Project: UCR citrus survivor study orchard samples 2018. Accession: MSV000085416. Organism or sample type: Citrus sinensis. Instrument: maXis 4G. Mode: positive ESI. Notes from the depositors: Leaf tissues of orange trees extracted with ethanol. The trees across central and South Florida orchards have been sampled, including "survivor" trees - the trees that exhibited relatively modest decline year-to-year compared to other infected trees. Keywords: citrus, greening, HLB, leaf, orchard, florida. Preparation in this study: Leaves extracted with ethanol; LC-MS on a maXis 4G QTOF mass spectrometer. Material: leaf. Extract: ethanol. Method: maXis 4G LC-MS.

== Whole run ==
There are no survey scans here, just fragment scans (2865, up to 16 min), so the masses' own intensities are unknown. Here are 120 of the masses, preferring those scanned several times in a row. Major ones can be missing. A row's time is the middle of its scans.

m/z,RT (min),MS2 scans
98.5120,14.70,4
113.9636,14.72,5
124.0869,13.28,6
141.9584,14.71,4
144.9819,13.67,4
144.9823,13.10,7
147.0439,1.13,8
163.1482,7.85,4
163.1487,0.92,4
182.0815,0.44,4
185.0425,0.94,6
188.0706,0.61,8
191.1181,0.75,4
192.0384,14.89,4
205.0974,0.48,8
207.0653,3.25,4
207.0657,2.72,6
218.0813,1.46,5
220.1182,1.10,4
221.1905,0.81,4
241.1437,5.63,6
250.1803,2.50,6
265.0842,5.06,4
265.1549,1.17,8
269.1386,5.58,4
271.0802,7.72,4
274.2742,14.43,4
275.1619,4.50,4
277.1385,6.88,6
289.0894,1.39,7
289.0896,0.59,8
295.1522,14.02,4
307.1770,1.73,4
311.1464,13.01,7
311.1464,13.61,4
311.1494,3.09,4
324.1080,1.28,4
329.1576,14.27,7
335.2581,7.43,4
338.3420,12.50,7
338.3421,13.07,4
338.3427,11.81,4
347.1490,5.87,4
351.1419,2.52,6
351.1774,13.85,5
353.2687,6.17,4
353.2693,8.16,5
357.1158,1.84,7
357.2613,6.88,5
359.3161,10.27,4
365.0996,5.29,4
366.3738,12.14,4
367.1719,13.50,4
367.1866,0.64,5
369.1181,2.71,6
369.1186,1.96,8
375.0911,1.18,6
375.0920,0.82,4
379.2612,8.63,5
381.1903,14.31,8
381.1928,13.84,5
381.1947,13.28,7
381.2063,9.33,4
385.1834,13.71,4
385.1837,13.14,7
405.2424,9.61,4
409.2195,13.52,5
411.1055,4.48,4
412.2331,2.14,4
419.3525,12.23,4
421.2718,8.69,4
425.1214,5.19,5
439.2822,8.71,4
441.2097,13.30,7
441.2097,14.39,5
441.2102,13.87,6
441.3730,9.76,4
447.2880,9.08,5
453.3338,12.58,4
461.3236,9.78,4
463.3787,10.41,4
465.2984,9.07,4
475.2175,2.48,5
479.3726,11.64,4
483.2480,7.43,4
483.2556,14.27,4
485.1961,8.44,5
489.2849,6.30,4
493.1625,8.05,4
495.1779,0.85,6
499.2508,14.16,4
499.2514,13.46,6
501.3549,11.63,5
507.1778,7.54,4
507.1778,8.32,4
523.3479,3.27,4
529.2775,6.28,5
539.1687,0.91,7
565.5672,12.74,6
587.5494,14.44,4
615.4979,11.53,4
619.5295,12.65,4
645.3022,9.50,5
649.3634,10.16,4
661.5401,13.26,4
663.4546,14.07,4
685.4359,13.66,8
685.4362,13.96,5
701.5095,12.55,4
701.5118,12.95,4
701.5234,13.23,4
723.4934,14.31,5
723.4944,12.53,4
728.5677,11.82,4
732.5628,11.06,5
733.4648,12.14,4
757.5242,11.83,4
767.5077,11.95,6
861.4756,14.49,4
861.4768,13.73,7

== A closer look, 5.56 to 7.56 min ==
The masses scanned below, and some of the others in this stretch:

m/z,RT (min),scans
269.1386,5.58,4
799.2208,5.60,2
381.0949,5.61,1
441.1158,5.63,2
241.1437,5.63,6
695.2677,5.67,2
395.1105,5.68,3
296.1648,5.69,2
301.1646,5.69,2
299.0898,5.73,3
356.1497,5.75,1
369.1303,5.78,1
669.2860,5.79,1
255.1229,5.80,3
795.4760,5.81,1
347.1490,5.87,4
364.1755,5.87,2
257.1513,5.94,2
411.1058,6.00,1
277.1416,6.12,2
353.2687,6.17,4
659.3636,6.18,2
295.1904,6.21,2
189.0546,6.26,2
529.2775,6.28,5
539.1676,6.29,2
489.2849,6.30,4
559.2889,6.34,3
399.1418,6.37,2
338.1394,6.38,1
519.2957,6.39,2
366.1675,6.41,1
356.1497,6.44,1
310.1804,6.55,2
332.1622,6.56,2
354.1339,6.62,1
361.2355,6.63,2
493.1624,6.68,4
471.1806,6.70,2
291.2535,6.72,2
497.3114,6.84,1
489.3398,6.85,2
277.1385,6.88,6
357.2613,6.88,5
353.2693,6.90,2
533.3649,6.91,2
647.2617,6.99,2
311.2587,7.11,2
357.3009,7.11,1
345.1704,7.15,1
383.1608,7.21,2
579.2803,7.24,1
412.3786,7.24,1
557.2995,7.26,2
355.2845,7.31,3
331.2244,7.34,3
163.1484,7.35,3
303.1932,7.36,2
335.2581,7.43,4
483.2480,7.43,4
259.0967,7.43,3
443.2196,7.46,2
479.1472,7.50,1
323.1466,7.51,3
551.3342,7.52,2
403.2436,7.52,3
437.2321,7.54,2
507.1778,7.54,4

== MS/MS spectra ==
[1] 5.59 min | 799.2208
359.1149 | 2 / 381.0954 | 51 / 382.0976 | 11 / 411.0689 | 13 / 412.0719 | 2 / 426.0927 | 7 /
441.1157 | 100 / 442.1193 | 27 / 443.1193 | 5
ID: Best ion formula, uncertain: C40H40NaO16+. Confidence 0.59.
Assigned peaks: 441.1157 = C21H22NaO9+; 411.0689 = C19H16NaO9+

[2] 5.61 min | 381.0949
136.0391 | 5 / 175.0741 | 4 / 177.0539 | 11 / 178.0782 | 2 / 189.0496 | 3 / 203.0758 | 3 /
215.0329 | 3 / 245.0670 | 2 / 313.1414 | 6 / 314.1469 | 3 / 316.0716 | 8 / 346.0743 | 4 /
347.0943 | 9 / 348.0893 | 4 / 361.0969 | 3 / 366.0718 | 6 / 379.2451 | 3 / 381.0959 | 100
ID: Best ion formula, uncertain: C19H18NaO7+.

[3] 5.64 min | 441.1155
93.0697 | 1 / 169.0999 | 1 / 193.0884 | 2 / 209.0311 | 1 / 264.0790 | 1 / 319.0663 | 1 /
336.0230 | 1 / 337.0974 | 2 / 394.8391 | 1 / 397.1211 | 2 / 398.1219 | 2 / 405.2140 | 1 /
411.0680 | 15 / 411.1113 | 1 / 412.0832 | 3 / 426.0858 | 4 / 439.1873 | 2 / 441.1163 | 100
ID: Best ion formula, uncertain: C21H22NaO9+.

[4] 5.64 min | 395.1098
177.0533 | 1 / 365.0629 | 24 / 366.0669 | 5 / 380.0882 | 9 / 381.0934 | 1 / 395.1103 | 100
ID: [M+Na]+ of C20H20O7; probably Tangeritin, COc1ccc(-c2cc(=O)c3c(OC)c(OC)c(OC)c(OC)c3o2)cc1 or a near isomer. Confidence 0.77. Likely class: Flavonoids.
Chance of each structure for C20H20O7 [M+Na]+: Tangeritin, COc1ccc(-c2cc(=O)c3c(OC)c(OC)c(OC)c(OC)c3o2)cc1 40%; 5,6,7,8-tetramethoxy-2-(2-methoxyphenyl)chromen-4-one, COc1ccccc1-c1cc(=O)c2c(OC)c(OC)c(OC)c(OC)c2o1 5%; Sinensetin, COc1ccc(-c2cc(=O)c3c(OC)c(OC)c(OC)cc3o2)cc1OC 4%; other 51%
Assigned peaks: 395.1103 = C20H20NaO7+ precursor; 365.0629 = C18H14NaO7+ (C2H6 lost)

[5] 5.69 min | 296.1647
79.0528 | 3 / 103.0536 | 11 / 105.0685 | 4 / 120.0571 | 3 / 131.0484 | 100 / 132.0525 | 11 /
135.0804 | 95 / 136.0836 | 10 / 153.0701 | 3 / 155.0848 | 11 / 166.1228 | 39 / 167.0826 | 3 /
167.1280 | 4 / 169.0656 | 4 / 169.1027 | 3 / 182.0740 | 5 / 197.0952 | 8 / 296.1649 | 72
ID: [M+H]+ of C19H21NO2, probably Herclavine, COc1ccc(CCN(C)C(=O)C=Cc2ccccc2)cc1. Confidence 0.76. Likely class: Cinnamic acids and derivatives.
Chance of each structure for C19H21NO2 [M+H]+: Herclavine, COc1ccc(CCN(C)C(=O)C=Cc2ccccc2)cc1 76%; other 24%
Assigned peaks: 296.1649 = C19H22NO2+ precursor; 197.0952 = C14H13O+ (C5H9NO lost); 169.0656 = C12H9O+; 166.1228 = C10H16NO+; 155.0848 = C12H11+; 135.0804 = C9H11O+; 131.0484 = C9H7O+; 103.0536 = C8H7+ from *C=Cc1ccccc1

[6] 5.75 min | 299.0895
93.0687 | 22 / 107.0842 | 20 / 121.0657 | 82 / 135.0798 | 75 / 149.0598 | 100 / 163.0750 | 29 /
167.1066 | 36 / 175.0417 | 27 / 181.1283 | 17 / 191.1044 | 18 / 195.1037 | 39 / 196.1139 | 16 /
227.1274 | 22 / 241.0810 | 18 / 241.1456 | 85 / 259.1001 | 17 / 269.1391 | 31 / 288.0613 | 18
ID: Best ion formula, uncertain: C15H16NaO5+. A better scan would help confirm this.

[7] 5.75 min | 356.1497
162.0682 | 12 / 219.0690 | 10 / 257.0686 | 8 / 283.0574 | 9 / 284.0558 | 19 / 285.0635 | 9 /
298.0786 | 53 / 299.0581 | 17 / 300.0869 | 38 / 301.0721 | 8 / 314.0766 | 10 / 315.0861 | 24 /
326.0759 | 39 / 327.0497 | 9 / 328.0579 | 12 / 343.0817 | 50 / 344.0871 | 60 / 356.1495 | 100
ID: Best ion formula, uncertain: C20H22NO5+. Much of the strong signal is not assigned to this ion.

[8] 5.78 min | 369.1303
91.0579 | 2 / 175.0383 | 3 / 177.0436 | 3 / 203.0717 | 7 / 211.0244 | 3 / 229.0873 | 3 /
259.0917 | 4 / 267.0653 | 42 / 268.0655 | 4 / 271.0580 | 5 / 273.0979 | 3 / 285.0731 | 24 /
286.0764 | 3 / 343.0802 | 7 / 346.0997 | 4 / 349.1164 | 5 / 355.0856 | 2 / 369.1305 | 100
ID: Ion C19H22NaO6+, likely [M+Na]+ of C19H22O6; structure open. Confidence 0.78. Likely class: Coumarins and derivatives.
Assigned peaks: 369.1305 = C19H22NaO6+ precursor; 285.0731 = C14H14NaO5+ (C5H8O lost); 271.0580 = C13H12NaO5+ (C6H10O lost); 267.0653 = C16H11O4+; 211.0244 = C9H7O6+; 175.0383 = C10H7O3+

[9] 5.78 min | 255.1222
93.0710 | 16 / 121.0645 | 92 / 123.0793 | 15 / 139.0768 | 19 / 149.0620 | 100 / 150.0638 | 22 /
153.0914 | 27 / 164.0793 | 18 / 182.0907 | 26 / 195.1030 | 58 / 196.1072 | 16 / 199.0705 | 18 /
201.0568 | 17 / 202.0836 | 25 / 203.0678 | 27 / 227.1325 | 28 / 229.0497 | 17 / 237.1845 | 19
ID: Ion formula C13H19O5+; adduct and structure open. A better scan would help confirm this. Much of the strong signal is not assigned to this ion.

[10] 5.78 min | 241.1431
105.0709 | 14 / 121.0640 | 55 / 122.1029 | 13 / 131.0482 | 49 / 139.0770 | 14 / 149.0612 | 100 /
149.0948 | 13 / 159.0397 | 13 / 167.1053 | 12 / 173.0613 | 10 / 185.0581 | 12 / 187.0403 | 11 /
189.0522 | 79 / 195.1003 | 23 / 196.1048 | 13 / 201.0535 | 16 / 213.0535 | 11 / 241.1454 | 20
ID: Best ion formula, uncertain: C13H21O4+. A better scan would help confirm this. Much of the strong signal is not assigned to this ion.

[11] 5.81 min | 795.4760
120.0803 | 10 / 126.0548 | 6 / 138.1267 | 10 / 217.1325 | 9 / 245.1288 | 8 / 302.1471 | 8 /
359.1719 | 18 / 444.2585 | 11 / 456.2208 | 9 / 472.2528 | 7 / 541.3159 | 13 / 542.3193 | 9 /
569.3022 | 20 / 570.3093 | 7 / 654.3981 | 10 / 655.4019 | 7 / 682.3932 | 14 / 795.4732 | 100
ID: [M+H]+ of C41H62N8O8; probably CC(C)CC1N=C(O)C(CC(C)C)N=C(O)C(CC(C)C)N=C(O)CN=C(O)CN=C(O)C(Cc2ccccc2)N=C(O)C2CCCN2C(=O)C2CCCN2C1=O or a near isomer. Confidence 0.85.
Assigned peaks: 795.4732 = C41H63N8O8+ precursor; 682.3932 = C35H52N7O7+; 570.3093 = C35H42N2O5+•; 569.3022 = C24H41N8O8+; 542.3193 = C25H44N5O8+; 456.2208 = C18H30N7O7+; 444.2585 = C22H38NO8+; 302.1471 = C13H22N2O6+•; 245.1288 = C14H17N2O2+; 126.0548 = C6H8NO2+; 120.0803 = C8H10N+

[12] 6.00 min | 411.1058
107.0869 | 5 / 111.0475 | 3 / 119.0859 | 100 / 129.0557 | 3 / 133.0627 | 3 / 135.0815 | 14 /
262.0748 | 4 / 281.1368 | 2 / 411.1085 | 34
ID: Best ion formula, uncertain: C20H20NaO8+. Confidence 0.66.
Assigned peaks: 411.1085 = C20H20NaO8+ precursor; 119.0859 = C9H11+

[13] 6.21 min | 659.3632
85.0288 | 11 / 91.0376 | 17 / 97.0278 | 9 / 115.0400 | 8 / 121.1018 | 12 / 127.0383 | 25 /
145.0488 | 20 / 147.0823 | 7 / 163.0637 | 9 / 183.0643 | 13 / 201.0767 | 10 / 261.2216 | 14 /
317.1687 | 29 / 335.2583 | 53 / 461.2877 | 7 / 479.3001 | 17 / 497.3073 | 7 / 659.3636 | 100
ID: Ion formula C33H55O13+; adduct and structure open. Confidence 0.95.
Assigned peaks: 659.3636 = C33H55O13+ precursor; 479.3001 = C27H43O7+; 335.2583 = C21H35O3+; 261.2216 = C18H29O+; 201.0767 = C9H13O5+; 183.0643 = C9H11O4+; 145.0488 = C6H9O4+; 127.0383 = C6H7O3+; 121.1018 = C9H13+; 97.0278 = C5H5O2+; 85.0288 = C4H5O2+

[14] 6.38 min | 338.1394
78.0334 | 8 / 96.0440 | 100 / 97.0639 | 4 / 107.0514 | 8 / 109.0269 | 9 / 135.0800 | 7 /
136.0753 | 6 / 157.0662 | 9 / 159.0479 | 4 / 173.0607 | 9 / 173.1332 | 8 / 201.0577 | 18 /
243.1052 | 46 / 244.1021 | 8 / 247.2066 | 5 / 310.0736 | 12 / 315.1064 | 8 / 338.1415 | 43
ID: Ion formula C20H20NO4+; adduct and structure open. Confidence 0.97. Likely class: Benzene and substituted derivatives.
Assigned peaks: 338.1415 = C20H20NO4+ precursor; 243.1052 = C18H13N+•; 136.0753 = C8H10NO+; 135.0800 = C9H11O+; 97.0639 = C6H9O+; 96.0440 = C5H6NO+; 78.0334 = C5H4N+

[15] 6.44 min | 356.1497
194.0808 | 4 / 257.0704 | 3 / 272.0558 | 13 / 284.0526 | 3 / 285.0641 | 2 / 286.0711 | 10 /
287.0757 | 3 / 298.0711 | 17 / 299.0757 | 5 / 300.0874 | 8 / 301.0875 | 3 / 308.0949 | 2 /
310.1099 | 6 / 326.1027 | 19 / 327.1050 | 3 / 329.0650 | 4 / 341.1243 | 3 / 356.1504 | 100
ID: Ion C20H22NO5+, likely [M+H]+ of C20H21NO5; structure open. Confidence 0.96. Likely class: Quinolines and derivatives.
Assigned peaks: 356.1504 = C20H22NO5+ precursor; 326.1027 = C18H16NO5+ (C2H6 lost); 300.0874 = C16H14NO5+ (C4H8 lost); 298.0711 = C16H12NO5+ (C4H10 lost); 286.0711 = C15H12NO5+ (C5H10 lost); 285.0641 = C15H11NO5+•; 272.0558 = C14H10NO5+ (C6H12 lost); 194.0808 = C10H12NO3+

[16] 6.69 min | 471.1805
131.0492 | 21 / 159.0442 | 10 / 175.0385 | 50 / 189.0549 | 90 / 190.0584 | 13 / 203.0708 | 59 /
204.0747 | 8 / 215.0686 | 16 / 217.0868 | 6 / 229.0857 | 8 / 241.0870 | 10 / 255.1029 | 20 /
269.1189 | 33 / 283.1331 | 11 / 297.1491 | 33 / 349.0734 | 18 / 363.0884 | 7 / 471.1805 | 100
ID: Ion C29H27O6+, likely [M+H]+ of C29H26O6; structure open. Confidence 0.93. Likely class: Coumarins and derivatives.
Assigned peaks: 471.1805 = C29H27O6+ precursor; 297.1491 = C19H21O3+; 283.1331 = C18H19O3+; 229.0857 = C14H13O3+; 217.0868 = C13H13O3+; 203.0708 = C12H11O3+; 189.0549 = C11H9O3+; 175.0385 = C10H7O3+; 159.0442 = C10H7O2+; 131.0492 = C9H7O+

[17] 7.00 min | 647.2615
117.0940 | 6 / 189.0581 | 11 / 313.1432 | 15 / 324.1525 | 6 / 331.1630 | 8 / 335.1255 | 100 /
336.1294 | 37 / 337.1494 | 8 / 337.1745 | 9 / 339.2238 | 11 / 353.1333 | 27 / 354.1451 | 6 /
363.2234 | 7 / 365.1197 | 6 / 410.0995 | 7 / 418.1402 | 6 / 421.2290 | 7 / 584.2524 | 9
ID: Ion formula C38H40NaO8+; adduct and structure open. A better scan would help confirm this. Confidence 0.95.
Assigned peaks: 365.1197 = C16H22NaO8+; 353.1333 = C28H17+; 335.1255 = C19H20NaO4+; 313.1432 = C19H21O4+

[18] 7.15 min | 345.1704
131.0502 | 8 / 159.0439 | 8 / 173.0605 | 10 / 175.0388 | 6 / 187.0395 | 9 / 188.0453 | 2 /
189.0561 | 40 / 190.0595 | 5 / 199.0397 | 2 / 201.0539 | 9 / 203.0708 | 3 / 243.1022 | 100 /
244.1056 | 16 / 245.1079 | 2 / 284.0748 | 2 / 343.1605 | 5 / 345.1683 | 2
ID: Ion C20H25O5+, likely [M+H]+ of C20H24O5; structure open. Confidence 0.96. Likely class: Coumarins and derivatives.
Chance of each structure for C20H24O5 [M+H]+: C=C(C)C(COC(=O)CC(C)C)c1c(OC)ccc2ccc(=O)oc12 7%; COc1ccc2ccc(=O)oc2c1CC=C(C)COC(=O)CC(C)C 5%; other 88%
Assigned peaks: 345.1683 = C20H25O5+ precursor; 243.1022 = C15H15O3+; 201.0539 = C12H9O3+; 187.0395 = C11H7O3+; 175.0388 = C10H7O3+; 173.0605 = C11H9O2+; 159.0439 = C10H7O2+

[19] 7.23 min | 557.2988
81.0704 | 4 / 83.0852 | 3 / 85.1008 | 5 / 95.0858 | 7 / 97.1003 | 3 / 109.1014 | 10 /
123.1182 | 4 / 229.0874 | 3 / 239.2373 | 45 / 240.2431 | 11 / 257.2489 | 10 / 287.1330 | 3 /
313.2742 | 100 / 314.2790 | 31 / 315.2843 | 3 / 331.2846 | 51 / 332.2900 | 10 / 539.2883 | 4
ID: Ion C25H49O11S+, likely [M+H]+ of C25H48O11S; structure open. Confidence 0.98. Likely class: Glycerolipids.
Assigned peaks: 331.2846 = C19H39O4+; 313.2742 = C19H37O3+; 239.2373 = C16H31O+; 109.1014 = C8H13+; 95.0858 = C7H11+; 85.1008 = C6H13+; 81.0704 = C6H9+

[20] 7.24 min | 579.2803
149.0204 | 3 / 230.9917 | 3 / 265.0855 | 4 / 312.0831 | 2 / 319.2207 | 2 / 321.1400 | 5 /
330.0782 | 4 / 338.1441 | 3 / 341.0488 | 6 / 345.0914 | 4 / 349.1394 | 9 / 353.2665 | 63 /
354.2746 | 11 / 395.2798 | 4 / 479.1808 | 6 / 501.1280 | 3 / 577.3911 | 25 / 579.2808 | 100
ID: Comes out with scan 19, and together they fit one molecule, C25H48O11S, as [M+H]+ there and [M+Na]+ here. Probably SQMG 16:0, C25H48O11S, as [M+Na]+. A better scan would help confirm this. Confidence 0.70.
Assigned peaks: 579.2808 = C25H48NaO11S+ precursor; 395.2798 = C23H39O5+; 353.2665 = C19H38NaO4+; 265.0855 = C17H13O3+

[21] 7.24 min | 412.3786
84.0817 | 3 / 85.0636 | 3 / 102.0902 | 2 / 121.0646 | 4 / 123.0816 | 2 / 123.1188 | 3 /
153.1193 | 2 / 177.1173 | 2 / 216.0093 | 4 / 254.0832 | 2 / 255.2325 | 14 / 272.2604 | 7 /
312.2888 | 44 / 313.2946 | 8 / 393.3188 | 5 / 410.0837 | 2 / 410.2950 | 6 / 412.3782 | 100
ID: Ion formula C25H50NO3+; adduct and structure open. Confidence 0.96.
Assigned peaks: 412.3782 = C25H50NO3+ precursor; 312.2888 = C19H38NO2+; 255.2325 = C16H31O2+; 121.0646 = C8H9O+; 84.0817 = C5H10N+

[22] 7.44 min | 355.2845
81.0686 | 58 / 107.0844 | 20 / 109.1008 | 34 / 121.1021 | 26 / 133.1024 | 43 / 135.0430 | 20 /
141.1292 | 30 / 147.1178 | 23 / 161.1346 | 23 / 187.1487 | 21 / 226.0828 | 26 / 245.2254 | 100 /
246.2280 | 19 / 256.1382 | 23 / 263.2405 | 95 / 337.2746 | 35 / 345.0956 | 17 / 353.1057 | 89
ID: Ion C21H39O4+, likely [M+H]+ of C21H38O4; structure open.

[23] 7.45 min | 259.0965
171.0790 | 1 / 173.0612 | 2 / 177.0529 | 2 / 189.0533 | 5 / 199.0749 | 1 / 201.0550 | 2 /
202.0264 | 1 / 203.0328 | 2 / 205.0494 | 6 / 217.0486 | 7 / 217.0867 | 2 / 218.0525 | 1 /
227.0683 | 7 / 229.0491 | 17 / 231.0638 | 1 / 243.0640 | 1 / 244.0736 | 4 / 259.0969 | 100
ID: Ion C15H15O4+, likely [M+H]+ of C15H14O4; structure open. Confidence 0.90. Likely class: Coumarins and derivatives.
Chance of each structure for C15H14O4 [M+H]+: Xanthoxyletin, COc1c2c(cc3oc(=O)ccc13)OC(C)(C)C=C2 24%; 5-Methoxyseselin, COc1cc2c(c3oc(=O)ccc13)C=CC(C)(C)O2 7%; other 69%
Assigned peaks: 259.0969 = C15H15O4+ precursor; 244.0736 = C14H12O4+•; 229.0491 = C13H9O4+ (C2H6 lost); 217.0867 = C13H13O3+ (C2H2O lost); 217.0486 = C12H9O4+ (C3H6 lost); 205.0494 = C11H9O4+ (C4H6 lost); 201.0550 = C12H9O3+ (C3H6O lost); 199.0749 = C13H11O2+ (C2H4O2 lost)

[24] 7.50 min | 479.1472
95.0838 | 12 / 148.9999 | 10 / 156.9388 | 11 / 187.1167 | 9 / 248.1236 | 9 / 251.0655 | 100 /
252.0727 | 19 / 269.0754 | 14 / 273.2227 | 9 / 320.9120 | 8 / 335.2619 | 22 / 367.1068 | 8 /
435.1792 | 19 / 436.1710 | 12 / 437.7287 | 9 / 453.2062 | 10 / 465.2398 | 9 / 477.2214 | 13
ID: Ion formula C28H24NaO6+; adduct and structure open. A better scan would help confirm this.

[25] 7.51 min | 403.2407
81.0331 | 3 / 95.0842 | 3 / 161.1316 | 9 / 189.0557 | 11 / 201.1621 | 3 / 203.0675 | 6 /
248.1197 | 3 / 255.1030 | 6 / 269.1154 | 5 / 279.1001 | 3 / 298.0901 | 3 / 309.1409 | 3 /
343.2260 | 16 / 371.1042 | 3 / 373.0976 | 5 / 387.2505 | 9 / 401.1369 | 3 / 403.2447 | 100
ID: Small ions: 81.0331 C5H5O+. Formula: undetermined. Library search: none.

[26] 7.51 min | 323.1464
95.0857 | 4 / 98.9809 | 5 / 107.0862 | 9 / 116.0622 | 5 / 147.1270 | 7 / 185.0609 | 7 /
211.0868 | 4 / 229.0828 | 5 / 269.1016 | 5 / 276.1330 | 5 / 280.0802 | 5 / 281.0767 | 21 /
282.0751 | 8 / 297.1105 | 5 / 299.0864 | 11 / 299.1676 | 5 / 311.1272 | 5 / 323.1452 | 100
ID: Small ions: 95.0857 C7H11+. Formula: undetermined. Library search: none.

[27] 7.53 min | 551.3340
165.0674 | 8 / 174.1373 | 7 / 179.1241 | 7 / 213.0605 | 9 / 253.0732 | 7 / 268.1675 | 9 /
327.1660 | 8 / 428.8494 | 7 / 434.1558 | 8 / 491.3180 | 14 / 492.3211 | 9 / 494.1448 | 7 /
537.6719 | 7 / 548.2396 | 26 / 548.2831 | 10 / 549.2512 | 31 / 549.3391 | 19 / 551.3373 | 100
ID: Best ion formula, uncertain: C32H48NaO6+.

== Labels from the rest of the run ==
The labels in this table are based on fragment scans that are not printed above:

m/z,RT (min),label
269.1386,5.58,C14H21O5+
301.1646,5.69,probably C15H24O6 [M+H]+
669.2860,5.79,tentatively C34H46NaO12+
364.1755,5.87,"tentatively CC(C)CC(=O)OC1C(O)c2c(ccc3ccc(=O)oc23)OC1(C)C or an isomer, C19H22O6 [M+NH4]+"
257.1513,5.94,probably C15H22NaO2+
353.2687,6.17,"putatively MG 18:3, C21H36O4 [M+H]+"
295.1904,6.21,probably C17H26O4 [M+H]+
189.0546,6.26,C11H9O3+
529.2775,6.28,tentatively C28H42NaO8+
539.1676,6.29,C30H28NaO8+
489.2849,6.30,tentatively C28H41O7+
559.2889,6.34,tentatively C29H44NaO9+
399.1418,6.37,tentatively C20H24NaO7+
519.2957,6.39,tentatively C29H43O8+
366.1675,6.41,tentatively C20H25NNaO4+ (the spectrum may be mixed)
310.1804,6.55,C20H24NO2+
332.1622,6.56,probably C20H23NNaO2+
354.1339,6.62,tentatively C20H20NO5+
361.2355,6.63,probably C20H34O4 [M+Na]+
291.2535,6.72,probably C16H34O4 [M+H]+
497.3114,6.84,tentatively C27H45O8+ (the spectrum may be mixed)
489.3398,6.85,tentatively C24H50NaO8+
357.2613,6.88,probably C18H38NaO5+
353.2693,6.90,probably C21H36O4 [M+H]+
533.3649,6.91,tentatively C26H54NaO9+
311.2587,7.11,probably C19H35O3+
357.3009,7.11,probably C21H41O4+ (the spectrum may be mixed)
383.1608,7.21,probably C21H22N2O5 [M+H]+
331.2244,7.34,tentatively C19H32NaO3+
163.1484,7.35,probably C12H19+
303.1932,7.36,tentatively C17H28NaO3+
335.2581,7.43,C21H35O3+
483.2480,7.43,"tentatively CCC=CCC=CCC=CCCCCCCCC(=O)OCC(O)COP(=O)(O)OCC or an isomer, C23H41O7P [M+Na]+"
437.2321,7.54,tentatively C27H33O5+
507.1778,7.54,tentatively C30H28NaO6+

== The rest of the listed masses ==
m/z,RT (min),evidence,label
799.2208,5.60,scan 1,tentatively C40H40NaO16+
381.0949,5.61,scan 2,tentatively C19H18NaO7+
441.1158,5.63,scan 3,tentatively C21H22NaO9+
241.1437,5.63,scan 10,tentatively C13H21O4+ (the spectrum may be mixed)
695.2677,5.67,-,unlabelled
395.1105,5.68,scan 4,"likely Tangeritin or an isomer, C20H20O7 [M+Na]+"
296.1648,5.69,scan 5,"likely Herclavine, C19H21NO2 [M+H]+"
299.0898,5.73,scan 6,tentatively C15H16NaO5+
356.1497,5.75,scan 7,tentatively C20H22NO5+ (the spectrum may be mixed)
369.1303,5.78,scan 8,probably C19H22O6 [M+Na]+
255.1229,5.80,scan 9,probably C13H19O5+ (the spectrum may be mixed)
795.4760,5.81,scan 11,"likely CC(C)CC1N=C(O)C(CC(C)C)N=C(O)C(CC(C)C)N=C(O)CN=C(O)CN=C(O)C(Cc2ccccc2)N=C(O)C2CCCN2C(=O)C2CCCN2C1=O or an isomer, C41H62N8O8 [M+H]+"
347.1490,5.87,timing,probably [M+H]+ of the molecule that gives 364.1755 (C19H22O6)
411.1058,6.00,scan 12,tentatively C20H20NaO8+
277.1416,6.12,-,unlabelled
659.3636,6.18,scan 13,C33H55O13+
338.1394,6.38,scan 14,C20H20NO4+
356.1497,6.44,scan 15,probably C20H21NO5 [M+H]+
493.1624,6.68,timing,probably [M+Na]+ of the molecule that gives 471.1806 (C29H26O6)
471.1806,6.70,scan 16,probably C29H26O6 [M+H]+
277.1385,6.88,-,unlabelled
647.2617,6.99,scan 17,probably C38H40NaO8+
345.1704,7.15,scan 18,probably C20H24O5 [M+H]+
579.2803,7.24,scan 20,"likely SQMG 16:0, C25H48O11S [M+Na]+"
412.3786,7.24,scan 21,C25H50NO3+
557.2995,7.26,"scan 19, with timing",probably [M+H]+ of the molecule that gives 579.2803 (likely SQMG 16:0)
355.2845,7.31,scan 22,probably C21H38O4 [M+H]+
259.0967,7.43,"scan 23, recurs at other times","probably C15H14O4 [M+H]+ (perhaps background, or a peak's tail)"
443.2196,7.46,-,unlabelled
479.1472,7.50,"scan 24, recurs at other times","probably C28H24NaO6+ (perhaps background, or a peak's tail)"
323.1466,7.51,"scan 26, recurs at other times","unlabelled (perhaps background, or a peak's tail)"
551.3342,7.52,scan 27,tentatively C32H48NaO6+
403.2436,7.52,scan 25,unlabelled

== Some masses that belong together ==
- At 5.87 min, 2 masses probably come from one molecule, tentatively CC(C)CC(=O)OC1C(O)c2c(ccc3ccc(=O)oc23)OC1(C)C or an isomer (C19H22O6): 364.1755 [M+NH4]+ and 347.1490 [M+H]+.
- At 6.70 min, 2 masses probably come from one molecule, C29H26O6: 471.1806 [M+H]+ and 493.1624 [M+Na]+.
- At 7.24 min, 2 masses probably come from one molecule, likely SQMG 16:0 (C25H48O11S): 579.2803 [M+Na]+ and 557.2995 [M+H]+.